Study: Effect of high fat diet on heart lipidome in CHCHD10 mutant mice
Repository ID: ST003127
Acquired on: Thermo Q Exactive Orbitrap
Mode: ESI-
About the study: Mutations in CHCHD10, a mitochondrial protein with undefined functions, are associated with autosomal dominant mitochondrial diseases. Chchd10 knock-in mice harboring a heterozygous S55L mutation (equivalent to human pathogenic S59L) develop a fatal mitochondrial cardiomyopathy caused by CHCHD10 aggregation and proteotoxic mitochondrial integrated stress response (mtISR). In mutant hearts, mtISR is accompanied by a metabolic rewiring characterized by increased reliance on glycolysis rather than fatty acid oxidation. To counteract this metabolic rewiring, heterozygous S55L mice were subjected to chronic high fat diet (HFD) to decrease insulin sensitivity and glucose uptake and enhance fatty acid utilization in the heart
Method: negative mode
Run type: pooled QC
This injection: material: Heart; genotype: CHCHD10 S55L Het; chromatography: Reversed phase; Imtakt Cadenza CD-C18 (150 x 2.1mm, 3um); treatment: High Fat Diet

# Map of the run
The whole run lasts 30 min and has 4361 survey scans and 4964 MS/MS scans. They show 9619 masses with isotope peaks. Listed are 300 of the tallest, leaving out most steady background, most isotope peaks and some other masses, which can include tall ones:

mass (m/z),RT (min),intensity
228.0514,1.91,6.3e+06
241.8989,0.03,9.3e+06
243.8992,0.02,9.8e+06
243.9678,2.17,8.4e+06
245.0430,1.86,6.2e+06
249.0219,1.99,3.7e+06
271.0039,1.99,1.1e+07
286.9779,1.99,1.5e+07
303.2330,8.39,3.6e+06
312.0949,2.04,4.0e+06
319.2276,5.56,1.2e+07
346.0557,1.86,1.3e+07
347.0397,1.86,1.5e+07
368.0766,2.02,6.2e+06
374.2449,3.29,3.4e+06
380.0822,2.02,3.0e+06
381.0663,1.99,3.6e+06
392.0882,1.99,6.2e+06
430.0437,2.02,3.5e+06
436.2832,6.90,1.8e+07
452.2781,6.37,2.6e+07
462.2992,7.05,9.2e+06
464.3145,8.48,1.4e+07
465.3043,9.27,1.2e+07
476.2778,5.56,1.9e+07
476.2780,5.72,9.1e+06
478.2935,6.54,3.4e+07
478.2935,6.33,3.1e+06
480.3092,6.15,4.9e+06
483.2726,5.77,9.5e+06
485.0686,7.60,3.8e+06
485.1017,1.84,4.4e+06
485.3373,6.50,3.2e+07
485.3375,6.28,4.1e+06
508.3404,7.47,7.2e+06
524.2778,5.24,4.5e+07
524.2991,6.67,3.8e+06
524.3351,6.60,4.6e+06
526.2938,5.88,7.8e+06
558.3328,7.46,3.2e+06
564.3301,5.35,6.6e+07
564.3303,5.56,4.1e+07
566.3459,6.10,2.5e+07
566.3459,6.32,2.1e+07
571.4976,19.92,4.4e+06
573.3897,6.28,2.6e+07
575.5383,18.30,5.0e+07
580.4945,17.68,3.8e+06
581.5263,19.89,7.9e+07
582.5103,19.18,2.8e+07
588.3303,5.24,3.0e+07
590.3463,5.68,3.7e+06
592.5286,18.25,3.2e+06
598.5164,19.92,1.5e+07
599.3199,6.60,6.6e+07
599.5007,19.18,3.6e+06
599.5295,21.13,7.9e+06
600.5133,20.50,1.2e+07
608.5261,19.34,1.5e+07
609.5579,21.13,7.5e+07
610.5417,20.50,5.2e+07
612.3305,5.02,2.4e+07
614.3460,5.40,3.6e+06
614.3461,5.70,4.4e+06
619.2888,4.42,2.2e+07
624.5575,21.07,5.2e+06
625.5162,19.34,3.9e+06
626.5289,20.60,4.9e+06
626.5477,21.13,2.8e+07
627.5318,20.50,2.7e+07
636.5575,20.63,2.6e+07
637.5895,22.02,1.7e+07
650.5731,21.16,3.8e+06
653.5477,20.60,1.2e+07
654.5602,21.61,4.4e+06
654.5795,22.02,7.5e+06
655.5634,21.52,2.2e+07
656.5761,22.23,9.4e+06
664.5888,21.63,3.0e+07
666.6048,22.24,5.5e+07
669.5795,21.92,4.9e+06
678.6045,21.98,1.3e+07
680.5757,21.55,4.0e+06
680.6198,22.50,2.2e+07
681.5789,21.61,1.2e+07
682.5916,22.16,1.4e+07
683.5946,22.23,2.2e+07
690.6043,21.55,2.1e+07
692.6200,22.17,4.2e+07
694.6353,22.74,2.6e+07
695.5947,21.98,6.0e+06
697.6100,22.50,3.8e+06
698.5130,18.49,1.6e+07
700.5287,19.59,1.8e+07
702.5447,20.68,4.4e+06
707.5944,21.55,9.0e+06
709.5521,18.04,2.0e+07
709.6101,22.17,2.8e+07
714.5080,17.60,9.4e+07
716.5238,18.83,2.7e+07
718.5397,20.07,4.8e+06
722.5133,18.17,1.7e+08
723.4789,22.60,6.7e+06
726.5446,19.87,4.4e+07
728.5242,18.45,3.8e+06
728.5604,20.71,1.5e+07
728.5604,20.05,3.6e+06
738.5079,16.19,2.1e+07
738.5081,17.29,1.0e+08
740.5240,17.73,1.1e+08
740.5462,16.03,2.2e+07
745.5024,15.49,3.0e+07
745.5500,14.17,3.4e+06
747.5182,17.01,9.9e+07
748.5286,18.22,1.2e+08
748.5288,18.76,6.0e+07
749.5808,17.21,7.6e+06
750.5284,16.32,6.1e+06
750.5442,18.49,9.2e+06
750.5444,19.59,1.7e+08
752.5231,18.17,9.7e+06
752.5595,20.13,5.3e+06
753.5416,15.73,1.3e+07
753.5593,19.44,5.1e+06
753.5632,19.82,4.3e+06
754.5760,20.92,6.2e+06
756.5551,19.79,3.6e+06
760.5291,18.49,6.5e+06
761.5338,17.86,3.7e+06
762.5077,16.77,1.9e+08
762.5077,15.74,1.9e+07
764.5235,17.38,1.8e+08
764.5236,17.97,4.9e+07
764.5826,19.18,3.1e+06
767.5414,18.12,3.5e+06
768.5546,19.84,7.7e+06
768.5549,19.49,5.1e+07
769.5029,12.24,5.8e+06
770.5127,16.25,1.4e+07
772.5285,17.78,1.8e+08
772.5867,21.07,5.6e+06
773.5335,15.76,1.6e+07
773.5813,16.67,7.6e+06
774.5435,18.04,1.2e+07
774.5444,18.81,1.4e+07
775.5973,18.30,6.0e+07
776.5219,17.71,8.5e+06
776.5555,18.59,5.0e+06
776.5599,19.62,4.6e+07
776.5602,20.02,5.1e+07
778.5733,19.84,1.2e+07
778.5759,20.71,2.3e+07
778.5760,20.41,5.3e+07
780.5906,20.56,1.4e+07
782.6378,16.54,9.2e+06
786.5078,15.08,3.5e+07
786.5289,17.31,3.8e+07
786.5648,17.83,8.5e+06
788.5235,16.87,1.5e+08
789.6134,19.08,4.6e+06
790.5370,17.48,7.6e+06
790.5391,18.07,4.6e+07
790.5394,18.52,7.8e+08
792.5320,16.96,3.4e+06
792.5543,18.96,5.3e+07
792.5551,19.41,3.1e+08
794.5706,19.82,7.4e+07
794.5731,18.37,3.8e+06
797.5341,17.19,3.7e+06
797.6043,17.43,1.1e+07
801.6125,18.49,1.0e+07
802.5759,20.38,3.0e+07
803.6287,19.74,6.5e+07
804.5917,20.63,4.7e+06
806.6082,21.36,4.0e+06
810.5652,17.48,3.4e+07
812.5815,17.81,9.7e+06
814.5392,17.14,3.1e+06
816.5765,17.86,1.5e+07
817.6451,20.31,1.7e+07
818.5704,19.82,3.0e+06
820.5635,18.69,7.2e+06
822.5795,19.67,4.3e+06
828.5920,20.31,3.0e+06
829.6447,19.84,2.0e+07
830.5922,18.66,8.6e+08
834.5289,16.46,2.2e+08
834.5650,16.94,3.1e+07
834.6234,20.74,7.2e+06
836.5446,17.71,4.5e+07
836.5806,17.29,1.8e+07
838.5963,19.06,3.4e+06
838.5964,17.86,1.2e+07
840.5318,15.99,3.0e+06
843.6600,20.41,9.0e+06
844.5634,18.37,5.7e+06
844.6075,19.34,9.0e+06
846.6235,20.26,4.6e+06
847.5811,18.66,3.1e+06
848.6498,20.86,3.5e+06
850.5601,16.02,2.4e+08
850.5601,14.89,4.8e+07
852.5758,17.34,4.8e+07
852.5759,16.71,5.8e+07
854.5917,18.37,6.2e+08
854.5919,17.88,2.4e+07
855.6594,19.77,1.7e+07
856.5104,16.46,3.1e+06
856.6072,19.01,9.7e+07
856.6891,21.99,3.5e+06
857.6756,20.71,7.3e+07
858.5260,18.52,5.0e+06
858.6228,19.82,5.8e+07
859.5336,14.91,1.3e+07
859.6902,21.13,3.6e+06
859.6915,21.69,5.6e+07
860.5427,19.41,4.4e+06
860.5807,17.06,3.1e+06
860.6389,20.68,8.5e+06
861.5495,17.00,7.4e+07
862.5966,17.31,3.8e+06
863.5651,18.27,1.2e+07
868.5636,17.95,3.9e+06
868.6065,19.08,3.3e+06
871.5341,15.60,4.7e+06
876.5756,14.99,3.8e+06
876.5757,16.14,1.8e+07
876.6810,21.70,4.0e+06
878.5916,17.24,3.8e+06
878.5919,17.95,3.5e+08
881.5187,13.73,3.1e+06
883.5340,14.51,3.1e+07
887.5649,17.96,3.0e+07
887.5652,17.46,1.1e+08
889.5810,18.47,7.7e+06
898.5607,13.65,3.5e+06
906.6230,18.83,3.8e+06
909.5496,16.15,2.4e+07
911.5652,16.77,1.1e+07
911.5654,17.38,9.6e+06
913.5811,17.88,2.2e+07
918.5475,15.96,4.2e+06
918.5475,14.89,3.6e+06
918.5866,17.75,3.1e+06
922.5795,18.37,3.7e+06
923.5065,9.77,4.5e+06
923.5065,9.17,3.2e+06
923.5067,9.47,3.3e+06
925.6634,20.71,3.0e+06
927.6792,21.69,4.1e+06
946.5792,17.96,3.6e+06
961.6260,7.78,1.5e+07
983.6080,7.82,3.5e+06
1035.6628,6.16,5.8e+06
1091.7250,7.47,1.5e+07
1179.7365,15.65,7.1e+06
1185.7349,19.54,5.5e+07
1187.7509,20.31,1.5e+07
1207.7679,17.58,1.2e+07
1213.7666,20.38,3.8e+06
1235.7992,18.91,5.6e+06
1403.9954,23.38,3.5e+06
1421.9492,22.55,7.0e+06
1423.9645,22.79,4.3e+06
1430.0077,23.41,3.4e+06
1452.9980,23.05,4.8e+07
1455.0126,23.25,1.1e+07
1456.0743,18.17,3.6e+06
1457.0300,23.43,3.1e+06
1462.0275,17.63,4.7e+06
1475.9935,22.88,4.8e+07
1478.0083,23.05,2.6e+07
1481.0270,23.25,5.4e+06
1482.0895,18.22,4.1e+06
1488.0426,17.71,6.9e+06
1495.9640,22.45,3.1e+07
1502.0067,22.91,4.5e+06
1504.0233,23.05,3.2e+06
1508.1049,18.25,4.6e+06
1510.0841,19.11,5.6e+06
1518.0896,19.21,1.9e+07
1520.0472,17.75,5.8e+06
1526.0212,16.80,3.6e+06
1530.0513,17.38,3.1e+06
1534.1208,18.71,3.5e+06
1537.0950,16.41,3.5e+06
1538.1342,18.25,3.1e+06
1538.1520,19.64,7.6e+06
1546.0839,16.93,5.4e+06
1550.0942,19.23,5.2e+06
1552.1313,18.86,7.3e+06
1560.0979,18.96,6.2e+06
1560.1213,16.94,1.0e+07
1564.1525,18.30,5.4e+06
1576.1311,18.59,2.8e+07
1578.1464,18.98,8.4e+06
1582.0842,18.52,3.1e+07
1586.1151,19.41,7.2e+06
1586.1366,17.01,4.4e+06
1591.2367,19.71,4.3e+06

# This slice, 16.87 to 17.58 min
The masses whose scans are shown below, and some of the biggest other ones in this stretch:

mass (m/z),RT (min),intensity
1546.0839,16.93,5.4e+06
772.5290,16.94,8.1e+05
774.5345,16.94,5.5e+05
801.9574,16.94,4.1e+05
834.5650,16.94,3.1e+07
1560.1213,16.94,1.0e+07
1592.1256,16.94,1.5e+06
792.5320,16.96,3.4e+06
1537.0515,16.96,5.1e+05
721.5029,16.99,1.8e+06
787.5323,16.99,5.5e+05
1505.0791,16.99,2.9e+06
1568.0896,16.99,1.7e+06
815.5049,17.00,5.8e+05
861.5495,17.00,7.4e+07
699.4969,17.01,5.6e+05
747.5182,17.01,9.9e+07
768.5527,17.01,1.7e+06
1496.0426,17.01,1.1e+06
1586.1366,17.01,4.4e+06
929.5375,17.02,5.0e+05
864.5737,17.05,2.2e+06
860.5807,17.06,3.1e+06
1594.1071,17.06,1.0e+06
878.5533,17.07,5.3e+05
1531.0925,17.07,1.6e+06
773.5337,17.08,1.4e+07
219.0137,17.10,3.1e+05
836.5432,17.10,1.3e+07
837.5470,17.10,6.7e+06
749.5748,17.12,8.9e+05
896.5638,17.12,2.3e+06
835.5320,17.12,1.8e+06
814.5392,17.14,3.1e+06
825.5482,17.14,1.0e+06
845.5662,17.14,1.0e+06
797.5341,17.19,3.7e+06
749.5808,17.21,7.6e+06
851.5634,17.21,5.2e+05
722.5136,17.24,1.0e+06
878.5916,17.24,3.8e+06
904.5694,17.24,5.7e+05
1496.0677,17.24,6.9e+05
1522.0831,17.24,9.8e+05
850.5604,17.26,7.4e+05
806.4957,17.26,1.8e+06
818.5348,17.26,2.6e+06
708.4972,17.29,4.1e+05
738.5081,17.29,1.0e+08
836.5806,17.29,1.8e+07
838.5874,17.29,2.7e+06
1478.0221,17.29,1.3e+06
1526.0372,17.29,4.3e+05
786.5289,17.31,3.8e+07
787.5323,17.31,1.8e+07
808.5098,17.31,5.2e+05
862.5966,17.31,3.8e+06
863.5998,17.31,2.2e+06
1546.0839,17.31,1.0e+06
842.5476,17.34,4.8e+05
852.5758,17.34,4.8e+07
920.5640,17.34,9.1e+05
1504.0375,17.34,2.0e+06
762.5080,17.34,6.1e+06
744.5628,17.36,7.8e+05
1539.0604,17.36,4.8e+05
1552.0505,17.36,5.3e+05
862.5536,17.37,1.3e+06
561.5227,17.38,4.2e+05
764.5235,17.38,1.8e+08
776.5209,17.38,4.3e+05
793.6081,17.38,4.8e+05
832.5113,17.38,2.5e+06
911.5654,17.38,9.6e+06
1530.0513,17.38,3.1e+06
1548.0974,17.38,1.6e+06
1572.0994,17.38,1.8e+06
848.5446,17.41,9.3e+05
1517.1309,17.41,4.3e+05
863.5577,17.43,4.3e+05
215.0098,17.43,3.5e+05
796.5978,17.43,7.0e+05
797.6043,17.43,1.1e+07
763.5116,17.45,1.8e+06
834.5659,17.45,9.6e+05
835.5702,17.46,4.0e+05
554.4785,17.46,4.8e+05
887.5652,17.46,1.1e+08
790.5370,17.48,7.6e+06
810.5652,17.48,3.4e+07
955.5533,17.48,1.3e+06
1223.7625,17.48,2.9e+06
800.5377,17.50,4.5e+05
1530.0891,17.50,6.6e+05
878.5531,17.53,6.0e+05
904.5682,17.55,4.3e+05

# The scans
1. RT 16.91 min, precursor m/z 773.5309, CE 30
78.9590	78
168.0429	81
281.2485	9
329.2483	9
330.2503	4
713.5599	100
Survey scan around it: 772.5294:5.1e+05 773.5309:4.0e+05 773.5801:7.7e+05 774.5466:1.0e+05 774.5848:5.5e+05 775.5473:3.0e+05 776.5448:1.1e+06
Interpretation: Ion formula probably C42H78O10P-. A better scan would help confirm this. Estimated probability 0.78. The spectrum may be mixed.
Peak formulas, by exact mass:
- 78.9590 = O3P-
- 168.0429 = C8H8O4-•
- 281.2485 = C18H33O2-
- 329.2483 = C22H33O2-

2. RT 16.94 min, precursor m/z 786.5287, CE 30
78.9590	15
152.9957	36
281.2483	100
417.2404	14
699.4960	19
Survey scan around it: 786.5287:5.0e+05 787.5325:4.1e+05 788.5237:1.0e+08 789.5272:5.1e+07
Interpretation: The fragments point to phosphatidylserine: PS 18:1_18:1, C42H78NO10P, [M-H]-.
Peak formulas, by exact mass:
- 78.9590 = O3P-
- 152.9957 = C3H6O5P-
- 281.2483 = C18H33O2-
- 417.2404 = C21H38O6P-
- 699.4960 = C39H72O8P- (loss of C3H5NO2)

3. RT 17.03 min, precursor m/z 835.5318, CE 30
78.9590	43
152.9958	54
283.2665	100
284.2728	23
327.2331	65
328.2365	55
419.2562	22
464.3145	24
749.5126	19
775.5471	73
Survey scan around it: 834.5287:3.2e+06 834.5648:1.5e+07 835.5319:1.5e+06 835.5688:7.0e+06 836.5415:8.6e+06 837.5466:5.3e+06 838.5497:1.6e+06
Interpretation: Composition C46H77NO10P-; not identified further. What was isolated is the M+1 isotope of that ion. The spectrum may be mixed.

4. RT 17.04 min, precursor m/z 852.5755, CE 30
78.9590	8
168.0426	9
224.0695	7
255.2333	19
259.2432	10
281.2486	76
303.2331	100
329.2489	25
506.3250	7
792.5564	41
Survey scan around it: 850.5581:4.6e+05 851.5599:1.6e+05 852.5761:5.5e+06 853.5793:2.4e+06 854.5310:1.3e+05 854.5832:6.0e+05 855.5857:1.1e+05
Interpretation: PC 18:1_20:4, C46H82NO8P, [M+HCOO]-; phosphatidylcholine by its class-specific fragments. Double-bond positions are not determined.
Peak formulas, by exact mass:
- 78.9590 = O3P-
- 168.0426 = C4H11NO4P-
- 224.0695 = C7H15NO5P-
- 255.2333 = C16H31O2-
- 259.2432 = C19H31-
- 281.2486 = C18H33O2-
- 303.2331 = C20H31O2-
- 329.2489 = C22H33O2-
- 506.3250 = C25H49NO7P-
- 792.5564 = C45H79NO8P- (loss of C2H4O2)

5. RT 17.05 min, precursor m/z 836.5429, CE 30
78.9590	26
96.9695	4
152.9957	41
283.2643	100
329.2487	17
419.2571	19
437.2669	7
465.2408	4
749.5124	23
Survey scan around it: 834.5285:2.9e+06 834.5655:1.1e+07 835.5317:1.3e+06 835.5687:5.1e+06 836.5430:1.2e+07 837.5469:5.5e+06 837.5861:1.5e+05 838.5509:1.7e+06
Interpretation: Fragments are those of a phosphatidylserine. Mass fits PS 18:0_22:5, C46H80NO10P, as [M-H]-.
Peak formulas, by exact mass:
- 78.9590 = O3P-
- 96.9695 = H2O4P-
- 152.9957 = C3H6O5P-
- 283.2643 = C18H35O2-
- 329.2487 = C22H33O2-
- 419.2571 = C21H40O6P-
- 437.2669 = C21H42O7P-
- 465.2408 = C25H38O6P-
- 749.5124 = C43H74O8P- (loss of C3H5NO2)

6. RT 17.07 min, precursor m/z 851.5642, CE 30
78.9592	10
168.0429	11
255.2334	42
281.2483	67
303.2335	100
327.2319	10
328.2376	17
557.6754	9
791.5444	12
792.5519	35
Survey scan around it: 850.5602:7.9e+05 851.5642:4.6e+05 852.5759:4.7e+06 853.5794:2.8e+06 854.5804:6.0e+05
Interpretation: Likely the lipid PC 38:6 (C46H80NO8P, [M+HCOO]-). What was isolated is the M+1 isotope of that ion. Estimated probability 0.87.

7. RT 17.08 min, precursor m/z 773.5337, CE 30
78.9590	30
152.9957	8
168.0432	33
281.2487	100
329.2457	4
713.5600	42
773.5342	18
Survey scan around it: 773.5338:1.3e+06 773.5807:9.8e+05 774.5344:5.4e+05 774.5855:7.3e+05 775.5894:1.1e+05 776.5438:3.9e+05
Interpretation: Lipid: PG 18:1_18:1 (C42H79O10P, [M-H]-). Chain lengths come from the fragments; sn-positions and double-bond positions are open.
Peak formulas, by exact mass:
- 78.9590 = O3P-
- 152.9957 = C3H6O5P-
- 168.0432 = C8H8O4-•
- 281.2487 = C18H33O2-
- 773.5342 = precursor

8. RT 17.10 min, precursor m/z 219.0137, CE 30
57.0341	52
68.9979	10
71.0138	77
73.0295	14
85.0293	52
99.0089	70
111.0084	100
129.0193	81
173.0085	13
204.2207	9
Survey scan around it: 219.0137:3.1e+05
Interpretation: Composition C7H7O8-; not identified further. Estimated probability 0.99.
Peak formulas, by exact mass:
- 57.0341 = C3H5O- (loss of C4H2O7)
- 68.9979 = C3HO2- (loss of C4H6O6)
- 71.0138 = C3H3O2- (loss of C4H4O6)
- 73.0295 = C3H5O2- (loss of C4H2O6)
- 85.0293 = C4H5O2- (loss of C3H2O6)
- 99.0089 = C4H3O3- (loss of C3H4O5)
- 111.0084 = C5H3O3- (loss of C2H4O5)
- 129.0193 = C5H5O4- (loss of C2H2O4)
- 173.0085 = C6H5O6- (loss of CH2O2)

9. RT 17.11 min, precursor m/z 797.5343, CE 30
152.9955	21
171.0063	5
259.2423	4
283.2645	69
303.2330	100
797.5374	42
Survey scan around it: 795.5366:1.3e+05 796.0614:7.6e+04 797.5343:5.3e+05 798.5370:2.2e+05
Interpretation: [M-H]- of PG 18:0_20:4, C44H79O10P (rule-based lipid annotation). Double-bond positions are not determined.
Peak formulas, by exact mass:
- 152.9955 = C3H6O5P-
- 171.0063 = C3H8O6P-
- 259.2423 = C19H31-
- 283.2645 = C18H35O2-
- 303.2330 = C20H31O2-
- 797.5374 = precursor

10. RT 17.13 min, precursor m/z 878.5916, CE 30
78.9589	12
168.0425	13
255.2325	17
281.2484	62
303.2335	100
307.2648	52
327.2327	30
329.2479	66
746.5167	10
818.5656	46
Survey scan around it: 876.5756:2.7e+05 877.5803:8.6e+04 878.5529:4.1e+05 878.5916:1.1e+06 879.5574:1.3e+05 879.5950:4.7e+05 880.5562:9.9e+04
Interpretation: Lipid: PC 40:6 (C48H84NO8P, [M+HCOO]-). Only the total of carbons and double bonds is known.
Peak formulas, by exact mass:
- 78.9589 = O3P-
- 168.0425 = C4H11NO4P-
- 255.2325 = C16H31O2-
- 281.2484 = C18H33O2-
- 303.2335 = C20H31O2-
- 307.2648 = C20H35O2-
- 327.2327 = C22H31O2-
- 329.2479 = C22H33O2-

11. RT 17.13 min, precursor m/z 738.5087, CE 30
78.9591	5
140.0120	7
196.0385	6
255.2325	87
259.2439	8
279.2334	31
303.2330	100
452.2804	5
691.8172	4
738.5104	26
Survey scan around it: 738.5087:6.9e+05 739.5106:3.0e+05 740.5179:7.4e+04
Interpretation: Lipid: PE 36:4 (C41H74NO8P, [M-H]-).
Peak formulas, by exact mass:
- 78.9591 = O3P-
- 140.0120 = C2H7NO4P-
- 196.0385 = C5H11NO5P-
- 255.2325 = C16H31O2-
- 259.2439 = C19H31-
- 279.2334 = C18H31O2-
- 303.2330 = C20H31O2-
- 738.5104 = precursor

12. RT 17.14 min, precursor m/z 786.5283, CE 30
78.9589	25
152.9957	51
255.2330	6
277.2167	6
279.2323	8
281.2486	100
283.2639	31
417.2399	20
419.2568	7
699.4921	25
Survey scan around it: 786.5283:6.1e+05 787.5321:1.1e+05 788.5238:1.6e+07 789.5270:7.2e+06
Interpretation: Composition C42H77NO10P-; not identified further. Estimated probability 1.00. Likely class: Glycerophospholipids.
Peak formulas, by exact mass:
- 78.9589 = O3P-
- 152.9957 = C3H6O5P-
- 255.2330 = C16H31O2-
- 277.2167 = C18H29O2-
- 279.2323 = C18H31O2-
- 281.2486 = C18H33O2-
- 283.2639 = C18H35O2-
- 417.2399 = C21H38O6P-
- 419.2568 = C21H40O6P-

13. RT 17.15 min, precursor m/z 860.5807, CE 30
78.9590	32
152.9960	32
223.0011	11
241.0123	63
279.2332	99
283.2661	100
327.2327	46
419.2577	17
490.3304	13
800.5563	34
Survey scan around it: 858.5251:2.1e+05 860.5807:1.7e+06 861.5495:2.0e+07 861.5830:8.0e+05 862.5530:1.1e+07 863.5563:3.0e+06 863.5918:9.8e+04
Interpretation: Ion formula probably C49H83NO9P-. Another ion of the same compound would help confirm this. Estimated probability 0.85.
Peak formulas, by exact mass:
- 78.9590 = O3P-
- 152.9960 = C3H6O5P-
- 223.0011 = C6H8O7P-
- 241.0123 = C6H10O8P-
- 279.2332 = C18H31O2-
- 327.2327 = C22H31O2-
- 419.2577 = C21H40O6P-
- 490.3304 = C25H49NO6P-

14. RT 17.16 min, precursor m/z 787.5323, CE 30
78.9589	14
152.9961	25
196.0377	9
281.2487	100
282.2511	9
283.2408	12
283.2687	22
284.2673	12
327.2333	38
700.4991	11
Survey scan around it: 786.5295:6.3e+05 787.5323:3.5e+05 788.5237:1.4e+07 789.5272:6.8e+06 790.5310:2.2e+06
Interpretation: Lipid PS 36:2 (C42H78NO10P, [M-H]-); chains and positions are not fixed. What was isolated is the M+1 isotope of that ion. Estimated probability 0.90.

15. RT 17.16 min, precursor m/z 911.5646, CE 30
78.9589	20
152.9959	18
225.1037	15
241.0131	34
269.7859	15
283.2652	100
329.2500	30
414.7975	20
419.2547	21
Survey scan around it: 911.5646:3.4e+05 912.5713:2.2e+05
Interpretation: phosphatidylinositol; PI 18:0_22:5; C49H85O13P; [M-H]-.
Peak formulas, by exact mass:
- 78.9589 = O3P-
- 152.9959 = C3H6O5P-
- 283.2652 = C18H35O2-

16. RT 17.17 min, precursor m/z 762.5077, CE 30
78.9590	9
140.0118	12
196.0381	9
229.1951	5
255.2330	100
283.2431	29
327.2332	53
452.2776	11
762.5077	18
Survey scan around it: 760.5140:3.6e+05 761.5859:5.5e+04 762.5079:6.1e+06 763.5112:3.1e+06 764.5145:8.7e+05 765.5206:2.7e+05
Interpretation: phosphatidylethanolamine; PE 16:0_22:6; C43H74NO8P; [M-H]-. Double-bond positions are not determined.
Peak formulas, by exact mass:
- 78.9590 = O3P-
- 140.0118 = C2H7NO4P-
- 196.0381 = C5H11NO5P-
- 255.2330 = C16H31O2-
- 283.2431 = C21H31-
- 327.2332 = C22H31O2-
- 452.2776 = C21H43NO7P-
- 762.5077 = precursor

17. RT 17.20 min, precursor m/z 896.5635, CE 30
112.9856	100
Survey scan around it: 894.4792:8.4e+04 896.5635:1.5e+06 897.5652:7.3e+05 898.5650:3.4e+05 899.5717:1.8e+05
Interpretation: Ion formula probably C48H83NO12P-. Another ion of the same compound would help confirm this. Much of the strong signal is not assigned to this ion.

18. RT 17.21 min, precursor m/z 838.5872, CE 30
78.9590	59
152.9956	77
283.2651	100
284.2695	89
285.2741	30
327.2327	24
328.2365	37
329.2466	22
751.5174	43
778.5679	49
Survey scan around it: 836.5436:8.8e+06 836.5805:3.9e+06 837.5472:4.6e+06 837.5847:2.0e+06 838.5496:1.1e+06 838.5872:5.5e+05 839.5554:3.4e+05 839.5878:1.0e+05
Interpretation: Ion formula probably C47H83NO9P-. What was isolated is the M+2 isotope of that ion. Estimated probability 0.53. The spectrum may be mixed.

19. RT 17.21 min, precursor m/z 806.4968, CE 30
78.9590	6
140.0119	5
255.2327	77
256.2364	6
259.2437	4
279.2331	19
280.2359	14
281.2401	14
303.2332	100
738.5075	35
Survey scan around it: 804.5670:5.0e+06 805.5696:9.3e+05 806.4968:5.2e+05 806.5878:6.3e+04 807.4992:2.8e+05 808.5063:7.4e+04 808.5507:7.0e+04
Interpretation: Appears at about the same time as scan 11, and together they fit one molecule, C41H74NO8P, as [M-H]- there and [M-H+HCOONa]- here. Likely the lipid PE 36:4 (C41H74NO8P, [M-H+HCOONa]-). Another ion of the same compound would help confirm this. Estimated probability 0.84.
Peak formulas, by exact mass:
- 78.9590 = O3P-
- 255.2327 = C16H31O2-
- 259.2437 = C19H31-
- 279.2331 = C18H31O2-
- 303.2332 = C20H31O2-

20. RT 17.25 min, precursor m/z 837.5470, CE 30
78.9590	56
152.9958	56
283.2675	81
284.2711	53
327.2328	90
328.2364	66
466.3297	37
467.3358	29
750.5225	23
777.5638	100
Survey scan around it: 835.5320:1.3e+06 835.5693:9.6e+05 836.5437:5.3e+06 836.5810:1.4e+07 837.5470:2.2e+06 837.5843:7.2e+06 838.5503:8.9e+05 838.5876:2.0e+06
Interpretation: Composition C46H79NO10P-; not identified further. What was isolated is the M+1 isotope of that ion. The spectrum may be mixed.

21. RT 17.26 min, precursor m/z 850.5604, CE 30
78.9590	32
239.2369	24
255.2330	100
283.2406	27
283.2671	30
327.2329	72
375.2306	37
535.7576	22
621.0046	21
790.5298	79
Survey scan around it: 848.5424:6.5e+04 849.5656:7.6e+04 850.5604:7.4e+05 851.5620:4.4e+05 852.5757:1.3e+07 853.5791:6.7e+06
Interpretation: Composition C47H81NO10P-; not identified further. A better scan would help confirm this.

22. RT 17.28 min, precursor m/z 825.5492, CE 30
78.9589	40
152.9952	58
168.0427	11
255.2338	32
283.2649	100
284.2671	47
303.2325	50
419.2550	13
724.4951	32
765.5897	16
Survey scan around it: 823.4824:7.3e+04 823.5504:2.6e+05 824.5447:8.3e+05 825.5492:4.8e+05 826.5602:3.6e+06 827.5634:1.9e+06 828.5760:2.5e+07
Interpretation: Likely the lipid PS 39:4 (C45H80NO10P, [M-H]-). What was isolated is the M+1 isotope of that ion. Estimated probability 0.80.

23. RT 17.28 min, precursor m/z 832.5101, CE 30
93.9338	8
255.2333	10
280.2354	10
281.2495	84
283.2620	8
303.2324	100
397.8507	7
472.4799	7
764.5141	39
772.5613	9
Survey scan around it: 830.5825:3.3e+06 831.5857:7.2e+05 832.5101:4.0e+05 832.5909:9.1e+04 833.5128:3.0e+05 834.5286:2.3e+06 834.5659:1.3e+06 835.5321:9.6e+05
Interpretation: Likely the lipid PE 38:5 (C43H76NO8P, [M-H+HCOONa]-). Another ion of the same compound would help confirm this. Estimated probability 0.80.
Peak formulas, by exact mass:
- 255.2333 = C16H31O2-
- 281.2495 = C18H33O2-
- 303.2324 = C20H31O2-

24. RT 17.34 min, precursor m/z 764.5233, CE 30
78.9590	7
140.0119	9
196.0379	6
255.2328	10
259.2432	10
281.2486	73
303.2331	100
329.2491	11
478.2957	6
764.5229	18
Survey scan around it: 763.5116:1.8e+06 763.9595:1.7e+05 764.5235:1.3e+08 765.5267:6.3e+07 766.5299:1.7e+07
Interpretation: Appears at about the same time as scan 23, and together they fit one molecule, C43H76NO8P, as [M-H+HCOONa]- there and [M-H]- here. Lipid: PE 18:1_20:4 (C43H76NO8P, [M-H]-).
Peak formulas, by exact mass:
- 78.9590 = O3P-
- 140.0119 = C2H7NO4P-
- 196.0379 = C5H11NO5P-
- 255.2328 = C16H31O2-
- 259.2432 = C19H31-
- 281.2486 = C18H33O2-
- 303.2331 = C20H31O2-
- 329.2491 = C22H33O2-
- 764.5229 = precursor

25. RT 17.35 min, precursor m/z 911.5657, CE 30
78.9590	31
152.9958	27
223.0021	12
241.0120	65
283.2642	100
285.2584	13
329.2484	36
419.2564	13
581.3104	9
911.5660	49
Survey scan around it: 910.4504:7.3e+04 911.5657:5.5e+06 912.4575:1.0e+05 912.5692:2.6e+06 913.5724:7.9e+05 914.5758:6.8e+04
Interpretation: [M-H]- of PI 18:0_22:5, C49H85O13P (rule-based lipid annotation). Chain lengths come from the fragments; sn-positions and double-bond positions are open.
Peak formulas, by exact mass:
- 78.9590 = O3P-
- 152.9958 = C3H6O5P-
- 223.0021 = C6H8O7P-
- 241.0120 = C6H10O8P-
- 283.2642 = C18H35O2-
- 285.2584 = C21H33-
- 329.2484 = C22H33O2-
- 419.2564 = C21H40O6P-
- 581.3104 = C27H50O11P-
- 911.5660 = precursor

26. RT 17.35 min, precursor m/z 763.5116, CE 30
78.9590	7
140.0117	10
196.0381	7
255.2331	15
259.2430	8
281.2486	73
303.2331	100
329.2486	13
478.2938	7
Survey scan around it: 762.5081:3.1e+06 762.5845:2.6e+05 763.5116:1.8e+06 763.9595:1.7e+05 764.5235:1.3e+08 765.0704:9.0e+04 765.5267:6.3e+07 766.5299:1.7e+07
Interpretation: Likely the lipid PE 38:6 (C43H74NO8P, [M-H]-). What was isolated is the M+1 isotope of that ion. Estimated probability 0.87.

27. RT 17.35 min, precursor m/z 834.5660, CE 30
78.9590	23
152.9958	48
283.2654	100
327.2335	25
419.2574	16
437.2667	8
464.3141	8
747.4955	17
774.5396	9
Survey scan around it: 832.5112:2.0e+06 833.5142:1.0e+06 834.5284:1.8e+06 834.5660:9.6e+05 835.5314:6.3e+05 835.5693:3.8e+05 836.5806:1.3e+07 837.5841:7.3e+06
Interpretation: Likely formula C47H82NO9P ([M-H]-, ion C47H81NO9P-). Estimated probability 0.95. Likely class: Glycerophospholipids. The spectrum may be mixed.
Peak formulas, by exact mass:
- 78.9590 = O3P-
- 152.9958 = C3H6O5P-
- 327.2335 = C22H31O2-
- 419.2574 = C21H40O6P-
- 437.2667 = C21H42O7P-
- 464.3141 = C23H47NO6P-
- 747.4955 = C43H72O8P- (loss of C4H9NO)
Chance of each structure for C47H82NO9P [M-H]-:
- CCCCCC=CCC=CCC=CCC=CCC=CCCC(=O)OC(COC(=O)CCCCCCCCCCCCCCCCC)COP(=O)(O)OCC(N)C(C)=O: 48%
- other: 52%

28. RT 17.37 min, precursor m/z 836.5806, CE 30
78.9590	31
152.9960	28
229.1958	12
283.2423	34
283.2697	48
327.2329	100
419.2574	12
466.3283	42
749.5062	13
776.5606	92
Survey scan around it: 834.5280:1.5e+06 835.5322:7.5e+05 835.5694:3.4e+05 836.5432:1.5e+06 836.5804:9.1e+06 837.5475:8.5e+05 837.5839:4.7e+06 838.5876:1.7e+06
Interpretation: A weak lead: PC O-38:6, C46H82NO7P, [M+HCOO]-. Estimated probability 0.68.
Peak formulas, by exact mass:
- 78.9590 = O3P-
- 152.9960 = C3H6O5P-
- 229.1958 = C17H25-
- 283.2423 = C21H31-
- 327.2329 = C22H31O2-
- 419.2574 = C21H40O6P-
- 776.5606 = C45H79NO7P- (loss of C2H4O2)

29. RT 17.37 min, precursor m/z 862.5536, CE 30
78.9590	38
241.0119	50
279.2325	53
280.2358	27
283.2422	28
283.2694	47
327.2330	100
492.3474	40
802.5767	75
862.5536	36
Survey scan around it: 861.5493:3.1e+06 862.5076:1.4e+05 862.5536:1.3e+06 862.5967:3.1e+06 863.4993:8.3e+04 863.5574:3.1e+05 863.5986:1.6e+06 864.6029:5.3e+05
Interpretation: Lipid PI 36:2 (C45H83O13P, [M-H]-); chains and positions are not fixed. What was isolated is the M+1 isotope of that ion. Estimated probability 0.93. The spectrum may be mixed.

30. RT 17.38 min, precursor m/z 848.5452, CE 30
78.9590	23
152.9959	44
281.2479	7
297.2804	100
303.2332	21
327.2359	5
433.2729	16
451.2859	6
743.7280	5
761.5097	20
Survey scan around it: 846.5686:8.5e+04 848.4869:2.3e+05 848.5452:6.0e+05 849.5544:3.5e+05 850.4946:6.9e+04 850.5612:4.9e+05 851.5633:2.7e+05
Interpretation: Lipid PS 41:6 (C47H80NO10P, [M-H]-); chains and positions are not fixed. Estimated probability 0.98.
Peak formulas, by exact mass:
- 78.9590 = O3P-
- 152.9959 = C3H6O5P-
- 281.2479 = C18H33O2-
- 297.2804 = C19H37O2-
- 303.2332 = C20H31O2-
- 433.2729 = C22H42O6P-
- 451.2859 = C29H39O4-

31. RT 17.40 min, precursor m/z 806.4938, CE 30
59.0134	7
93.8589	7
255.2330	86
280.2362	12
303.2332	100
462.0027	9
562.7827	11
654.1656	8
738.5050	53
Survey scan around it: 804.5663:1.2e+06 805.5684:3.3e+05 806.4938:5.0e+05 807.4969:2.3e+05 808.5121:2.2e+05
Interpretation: This mass peaks at the same time as that of scan 11, and the two masses fit one molecule, C41H74NO8P, as [M-H]- there and [M-H+HCOONa]- here. Likely the lipid PE 36:4 (C41H74NO8P, [M-H+HCOONa]-). Another ion of the same compound would help confirm this. Estimated probability 0.81.
Peak formulas, by exact mass:
- 59.0134 = C2H3O2-
- 255.2330 = C16H31O2-
- 303.2332 = C20H31O2-

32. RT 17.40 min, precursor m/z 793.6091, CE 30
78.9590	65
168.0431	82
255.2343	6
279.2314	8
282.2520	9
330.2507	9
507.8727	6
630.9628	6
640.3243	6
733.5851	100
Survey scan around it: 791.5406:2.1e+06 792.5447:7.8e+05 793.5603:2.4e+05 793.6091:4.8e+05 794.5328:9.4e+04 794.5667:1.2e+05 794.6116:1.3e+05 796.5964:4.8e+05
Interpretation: Likely the lipid SM 36:0;O3 (C41H85N2O7P, [M+HCOO]-). Estimated probability 0.74.
Peak formulas, by exact mass:
- 78.9590 = O3P-
- 168.0431 = C4H11NO4P-
- 733.5851 = C40H82N2O7P- (loss of C2H4O2)

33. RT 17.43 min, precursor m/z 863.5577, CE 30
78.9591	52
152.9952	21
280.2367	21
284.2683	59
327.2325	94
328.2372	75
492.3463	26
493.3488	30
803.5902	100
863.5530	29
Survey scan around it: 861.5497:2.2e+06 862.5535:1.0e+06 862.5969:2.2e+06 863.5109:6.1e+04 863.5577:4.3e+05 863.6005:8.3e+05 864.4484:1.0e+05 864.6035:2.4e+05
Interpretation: Ion formula probably C45H82O13P-. What was isolated is the M+2 isotope of that ion. The spectrum may be mixed.

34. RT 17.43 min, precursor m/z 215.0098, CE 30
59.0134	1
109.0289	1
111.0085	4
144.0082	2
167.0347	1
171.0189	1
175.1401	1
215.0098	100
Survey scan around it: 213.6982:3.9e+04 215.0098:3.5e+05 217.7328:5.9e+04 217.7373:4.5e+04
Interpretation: Mass differences fit CO2 to 171.0189. No formula scored well. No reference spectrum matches.

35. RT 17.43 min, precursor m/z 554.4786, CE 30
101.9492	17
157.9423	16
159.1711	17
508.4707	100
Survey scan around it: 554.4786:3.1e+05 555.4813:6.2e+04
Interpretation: Ion formula probably C33H64NO5-. A better scan would help confirm this.

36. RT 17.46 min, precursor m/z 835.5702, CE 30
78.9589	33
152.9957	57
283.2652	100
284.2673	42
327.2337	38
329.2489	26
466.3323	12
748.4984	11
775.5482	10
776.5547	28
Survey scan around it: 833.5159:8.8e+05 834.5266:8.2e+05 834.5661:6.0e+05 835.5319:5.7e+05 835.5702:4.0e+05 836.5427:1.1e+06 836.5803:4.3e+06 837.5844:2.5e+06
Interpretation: Ion formula probably C47H81NO9P-. Estimated probability 0.89. Likely class: Glycerophospholipids. What was isolated is the M+1 isotope of that ion. The spectrum may be mixed.

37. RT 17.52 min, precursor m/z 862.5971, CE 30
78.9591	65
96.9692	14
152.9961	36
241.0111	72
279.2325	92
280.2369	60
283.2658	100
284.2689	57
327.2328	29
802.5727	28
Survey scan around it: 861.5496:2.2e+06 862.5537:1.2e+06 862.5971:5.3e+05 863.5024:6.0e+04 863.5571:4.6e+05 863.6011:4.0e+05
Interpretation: Ion formula probably C49H85NO9P-. Estimated probability 0.53. The spectrum may be mixed.
Peak formulas, by exact mass:
- 78.9591 = O3P-
- 96.9692 = H2O4P-
- 152.9961 = C3H6O5P-
- 241.0111 = C6H10O8P-
- 279.2325 = C18H31O2-
- 327.2328 = C22H31O2-

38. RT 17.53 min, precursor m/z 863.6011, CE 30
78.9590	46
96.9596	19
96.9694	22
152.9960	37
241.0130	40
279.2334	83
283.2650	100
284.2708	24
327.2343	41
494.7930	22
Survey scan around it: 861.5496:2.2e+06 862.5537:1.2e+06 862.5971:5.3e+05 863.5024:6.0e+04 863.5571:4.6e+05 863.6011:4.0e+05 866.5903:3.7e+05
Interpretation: Likely the lipid PC O-40:7 (C48H84NO7P, [M+HCOO]-). What was isolated is the M+1 isotope of that ion. Estimated probability 0.75. The spectrum may be mixed.

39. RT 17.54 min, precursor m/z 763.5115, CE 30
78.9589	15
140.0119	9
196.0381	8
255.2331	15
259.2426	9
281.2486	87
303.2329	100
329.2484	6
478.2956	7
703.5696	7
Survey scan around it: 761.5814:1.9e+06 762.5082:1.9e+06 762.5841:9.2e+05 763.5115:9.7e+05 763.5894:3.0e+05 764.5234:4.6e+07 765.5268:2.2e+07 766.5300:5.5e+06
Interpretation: Likely the lipid PE 38:6 (C43H74NO8P, [M-H]-). What was isolated is the M+1 isotope of that ion. Estimated probability 0.90.

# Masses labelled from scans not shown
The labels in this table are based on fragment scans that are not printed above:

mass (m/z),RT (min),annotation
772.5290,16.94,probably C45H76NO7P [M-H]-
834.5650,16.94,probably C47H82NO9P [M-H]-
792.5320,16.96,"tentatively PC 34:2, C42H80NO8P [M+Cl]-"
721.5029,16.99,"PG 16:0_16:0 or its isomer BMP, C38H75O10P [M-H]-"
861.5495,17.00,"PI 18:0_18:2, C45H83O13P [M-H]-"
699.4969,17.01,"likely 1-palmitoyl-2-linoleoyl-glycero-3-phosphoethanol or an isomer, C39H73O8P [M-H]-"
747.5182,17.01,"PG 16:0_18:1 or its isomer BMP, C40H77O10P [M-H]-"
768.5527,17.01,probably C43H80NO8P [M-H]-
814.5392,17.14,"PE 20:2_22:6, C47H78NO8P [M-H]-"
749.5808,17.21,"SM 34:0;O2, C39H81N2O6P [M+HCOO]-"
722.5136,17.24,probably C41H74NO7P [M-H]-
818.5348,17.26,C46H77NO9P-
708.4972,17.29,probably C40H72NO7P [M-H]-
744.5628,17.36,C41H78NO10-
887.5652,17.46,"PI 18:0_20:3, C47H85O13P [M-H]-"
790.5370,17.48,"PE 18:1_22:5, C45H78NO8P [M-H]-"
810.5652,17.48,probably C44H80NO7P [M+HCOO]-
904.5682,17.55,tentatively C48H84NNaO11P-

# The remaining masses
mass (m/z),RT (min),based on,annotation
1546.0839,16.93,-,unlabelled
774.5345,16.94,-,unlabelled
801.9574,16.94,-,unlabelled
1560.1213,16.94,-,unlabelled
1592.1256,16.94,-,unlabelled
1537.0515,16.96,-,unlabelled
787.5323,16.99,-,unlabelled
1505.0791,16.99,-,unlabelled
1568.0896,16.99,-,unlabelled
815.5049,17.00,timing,probably [M-H+HCOONa]- of the molecule that gives 747.5182 (PG 16:0_18:1 or its isomer BMP)
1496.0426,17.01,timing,probably [2M-H]- of the molecule that gives 747.5182 (PG 16:0_18:1 or its isomer BMP)
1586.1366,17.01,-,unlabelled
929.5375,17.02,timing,probably [M-H+HCOONa]- of the molecule that gives 861.5495 (PI 18:0_18:2)
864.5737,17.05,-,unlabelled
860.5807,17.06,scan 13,tentatively C49H83NO9P-
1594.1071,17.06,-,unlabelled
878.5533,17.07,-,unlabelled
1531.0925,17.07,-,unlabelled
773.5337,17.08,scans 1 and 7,"PG 18:1_18:1 or its isomer BMP, C42H79O10P [M-H]-"
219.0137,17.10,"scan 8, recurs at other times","C7H7O8- (perhaps background, or a peak's tail)"
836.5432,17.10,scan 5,"PS 18:0_22:5, C46H80NO10P [M-H]-"
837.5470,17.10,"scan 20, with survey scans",probably an isotope peak of 836.5432
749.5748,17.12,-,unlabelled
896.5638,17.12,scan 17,tentatively C48H83NO12P- (the spectrum may be mixed)
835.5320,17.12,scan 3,perhaps an isotope peak of C46H77NO10P-
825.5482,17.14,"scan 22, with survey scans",probably an isotope peak of 824.5447
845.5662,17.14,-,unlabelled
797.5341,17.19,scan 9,"PG 18:0_20:4 or its isomer BMP, C44H79O10P [M-H]-"
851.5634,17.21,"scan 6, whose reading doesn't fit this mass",unlabelled
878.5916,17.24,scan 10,"PC 40:6, C48H84NO8P [M+HCOO]-"
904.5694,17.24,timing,probably [M+HCOO+HCOONa]- of the molecule that gives 836.5806 (tentatively PC O-38:6)
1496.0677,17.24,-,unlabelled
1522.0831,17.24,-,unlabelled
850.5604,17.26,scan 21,probably C47H81NO10P-
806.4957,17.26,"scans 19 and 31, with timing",probably [M-H+HCOONa]- of the molecule that gives 738.5081 (PE 36:4)
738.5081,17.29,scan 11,"PE 36:4, C41H74NO8P [M-H]-"
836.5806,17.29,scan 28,"tentatively PC O-38:6, C46H82NO7P [M+HCOO]-"
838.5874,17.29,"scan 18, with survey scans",probably an isotope peak of 836.5806
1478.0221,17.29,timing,probably [2M-H]- of the molecule that gives 738.5081 (PE 36:4)
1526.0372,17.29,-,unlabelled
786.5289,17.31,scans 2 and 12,"PS 18:1_18:1, C42H78NO10P [M-H]-"
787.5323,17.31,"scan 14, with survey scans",probably an isotope peak of 786.5289
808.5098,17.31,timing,probably [M+Na-2H]- of the molecule that gives 786.5289 (PS 18:1_18:1)
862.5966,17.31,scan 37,tentatively C49H85NO9P- (the spectrum may be mixed)
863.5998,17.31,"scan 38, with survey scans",probably an isotope peak of 862.5966
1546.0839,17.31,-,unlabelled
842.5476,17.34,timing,probably [M+Cl]- of the molecule that gives 852.5758 (PC 18:1_20:4)
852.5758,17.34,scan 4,"PC 18:1_20:4, C46H82NO8P [M+HCOO]-"
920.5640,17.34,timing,probably [M+HCOO+HCOONa]- of the molecule that gives 852.5758 (PC 18:1_20:4)
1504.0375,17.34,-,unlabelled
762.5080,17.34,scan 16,"PE 16:0_22:6, C43H74NO8P [M-H]-"
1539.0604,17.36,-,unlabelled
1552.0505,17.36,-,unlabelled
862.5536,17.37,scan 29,perhaps an isotope peak of C45H82O13P-
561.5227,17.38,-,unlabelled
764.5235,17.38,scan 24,"PE 18:1_20:4, C43H76NO8P [M-H]-"
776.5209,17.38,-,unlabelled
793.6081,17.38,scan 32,"likely SM 36:0;O3, C41H85N2O7P [M+HCOO]-"
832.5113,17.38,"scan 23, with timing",probably [M-H+HCOONa]- of the molecule that gives 764.5235 (PE 18:1_20:4)
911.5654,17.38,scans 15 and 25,"PI 18:0_22:5, C49H85O13P [M-H]-"
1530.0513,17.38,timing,probably [2M-H]- of the molecule that gives 764.5235 (PE 18:1_20:4)
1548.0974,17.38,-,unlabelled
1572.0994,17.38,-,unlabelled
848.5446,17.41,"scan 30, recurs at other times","PS 41:6, C47H80NO10P [M-H]- (perhaps background, or a peak's tail)"
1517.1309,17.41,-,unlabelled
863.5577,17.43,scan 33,perhaps an isotope peak of C45H82O13P-
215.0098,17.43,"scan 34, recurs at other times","unlabelled (perhaps background, or a peak's tail)"
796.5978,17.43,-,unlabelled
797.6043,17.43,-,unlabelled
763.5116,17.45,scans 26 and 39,perhaps an isotope peak of C43H73NO8P-
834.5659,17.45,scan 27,probably C47H82NO9P [M-H]- (the spectrum may be mixed)
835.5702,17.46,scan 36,perhaps an isotope peak of C47H81NO9P-
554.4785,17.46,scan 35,tentatively C33H64NO5-
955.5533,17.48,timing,probably [M-H+HCOONa]- of the molecule that gives 887.5652 (PI 18:0_20:3)
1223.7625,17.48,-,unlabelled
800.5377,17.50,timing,probably [M+Cl]- of the molecule that gives 810.5652 (C44H80NO7P)
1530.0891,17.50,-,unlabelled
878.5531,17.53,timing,probably [M+HCOO+HCOONa]- of the molecule that gives 810.5652 (C44H80NO7P)

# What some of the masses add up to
- At 17.00 min, 2 masses probably come from one molecule, PI 18:0_18:2 (C45H83O13P): 861.5495 [M-H]- and 929.5375 [M-H+HCOONa]-.
- At 17.01 min, 3 masses probably come from one molecule, PG 16:0_18:1 or its isomer BMP (C40H77O10P): 747.5182 [M-H]-, 815.5049 [M-H+HCOONa]- and 1496.0426 [2M-H]-.
- At 17.29 min, 3 masses probably come from one molecule, PE 36:4 (C41H74NO8P): 738.5081 [M-H]-, 806.4957 [M-H+HCOONa]- and 1478.0221 [2M-H]-.
- At 17.29 min, 2 masses probably come from one molecule, tentatively PC O-38:6 (C46H82NO7P): 836.5806 [M+HCOO]- and 904.5694 [M+HCOO+HCOONa]-.
- At 17.31 min, 2 masses probably come from one molecule, PS 18:1_18:1 (C42H78NO10P): 786.5289 [M-H]- and 808.5098 [M+Na-2H]-.
- At 17.34 min, 3 masses probably come from one molecule, PC 18:1_20:4 (C46H82NO8P): 852.5758 [M+HCOO]-, 842.5476 [M+Cl]- and 920.5640 [M+HCOO+HCOONa]-.
- At 17.38 min, 3 masses probably come from one molecule, PE 18:1_20:4 (C43H76NO8P): 764.5235 [M-H]-, 832.5113 [M-H+HCOONa]- and 1530.0513 [2M-H]-.
- At 17.46 min, 2 masses probably come from one molecule, PI 18:0_20:3 (C47H85O13P): 887.5652 [M-H]- and 955.5533 [M-H+HCOONa]-.
- At 17.48 min, 3 masses probably come from one molecule, C44H80NO7P: 810.5652 [M+HCOO]-, 800.5377 [M+Cl]- and 878.5531 [M+HCOO+HCOONa]-.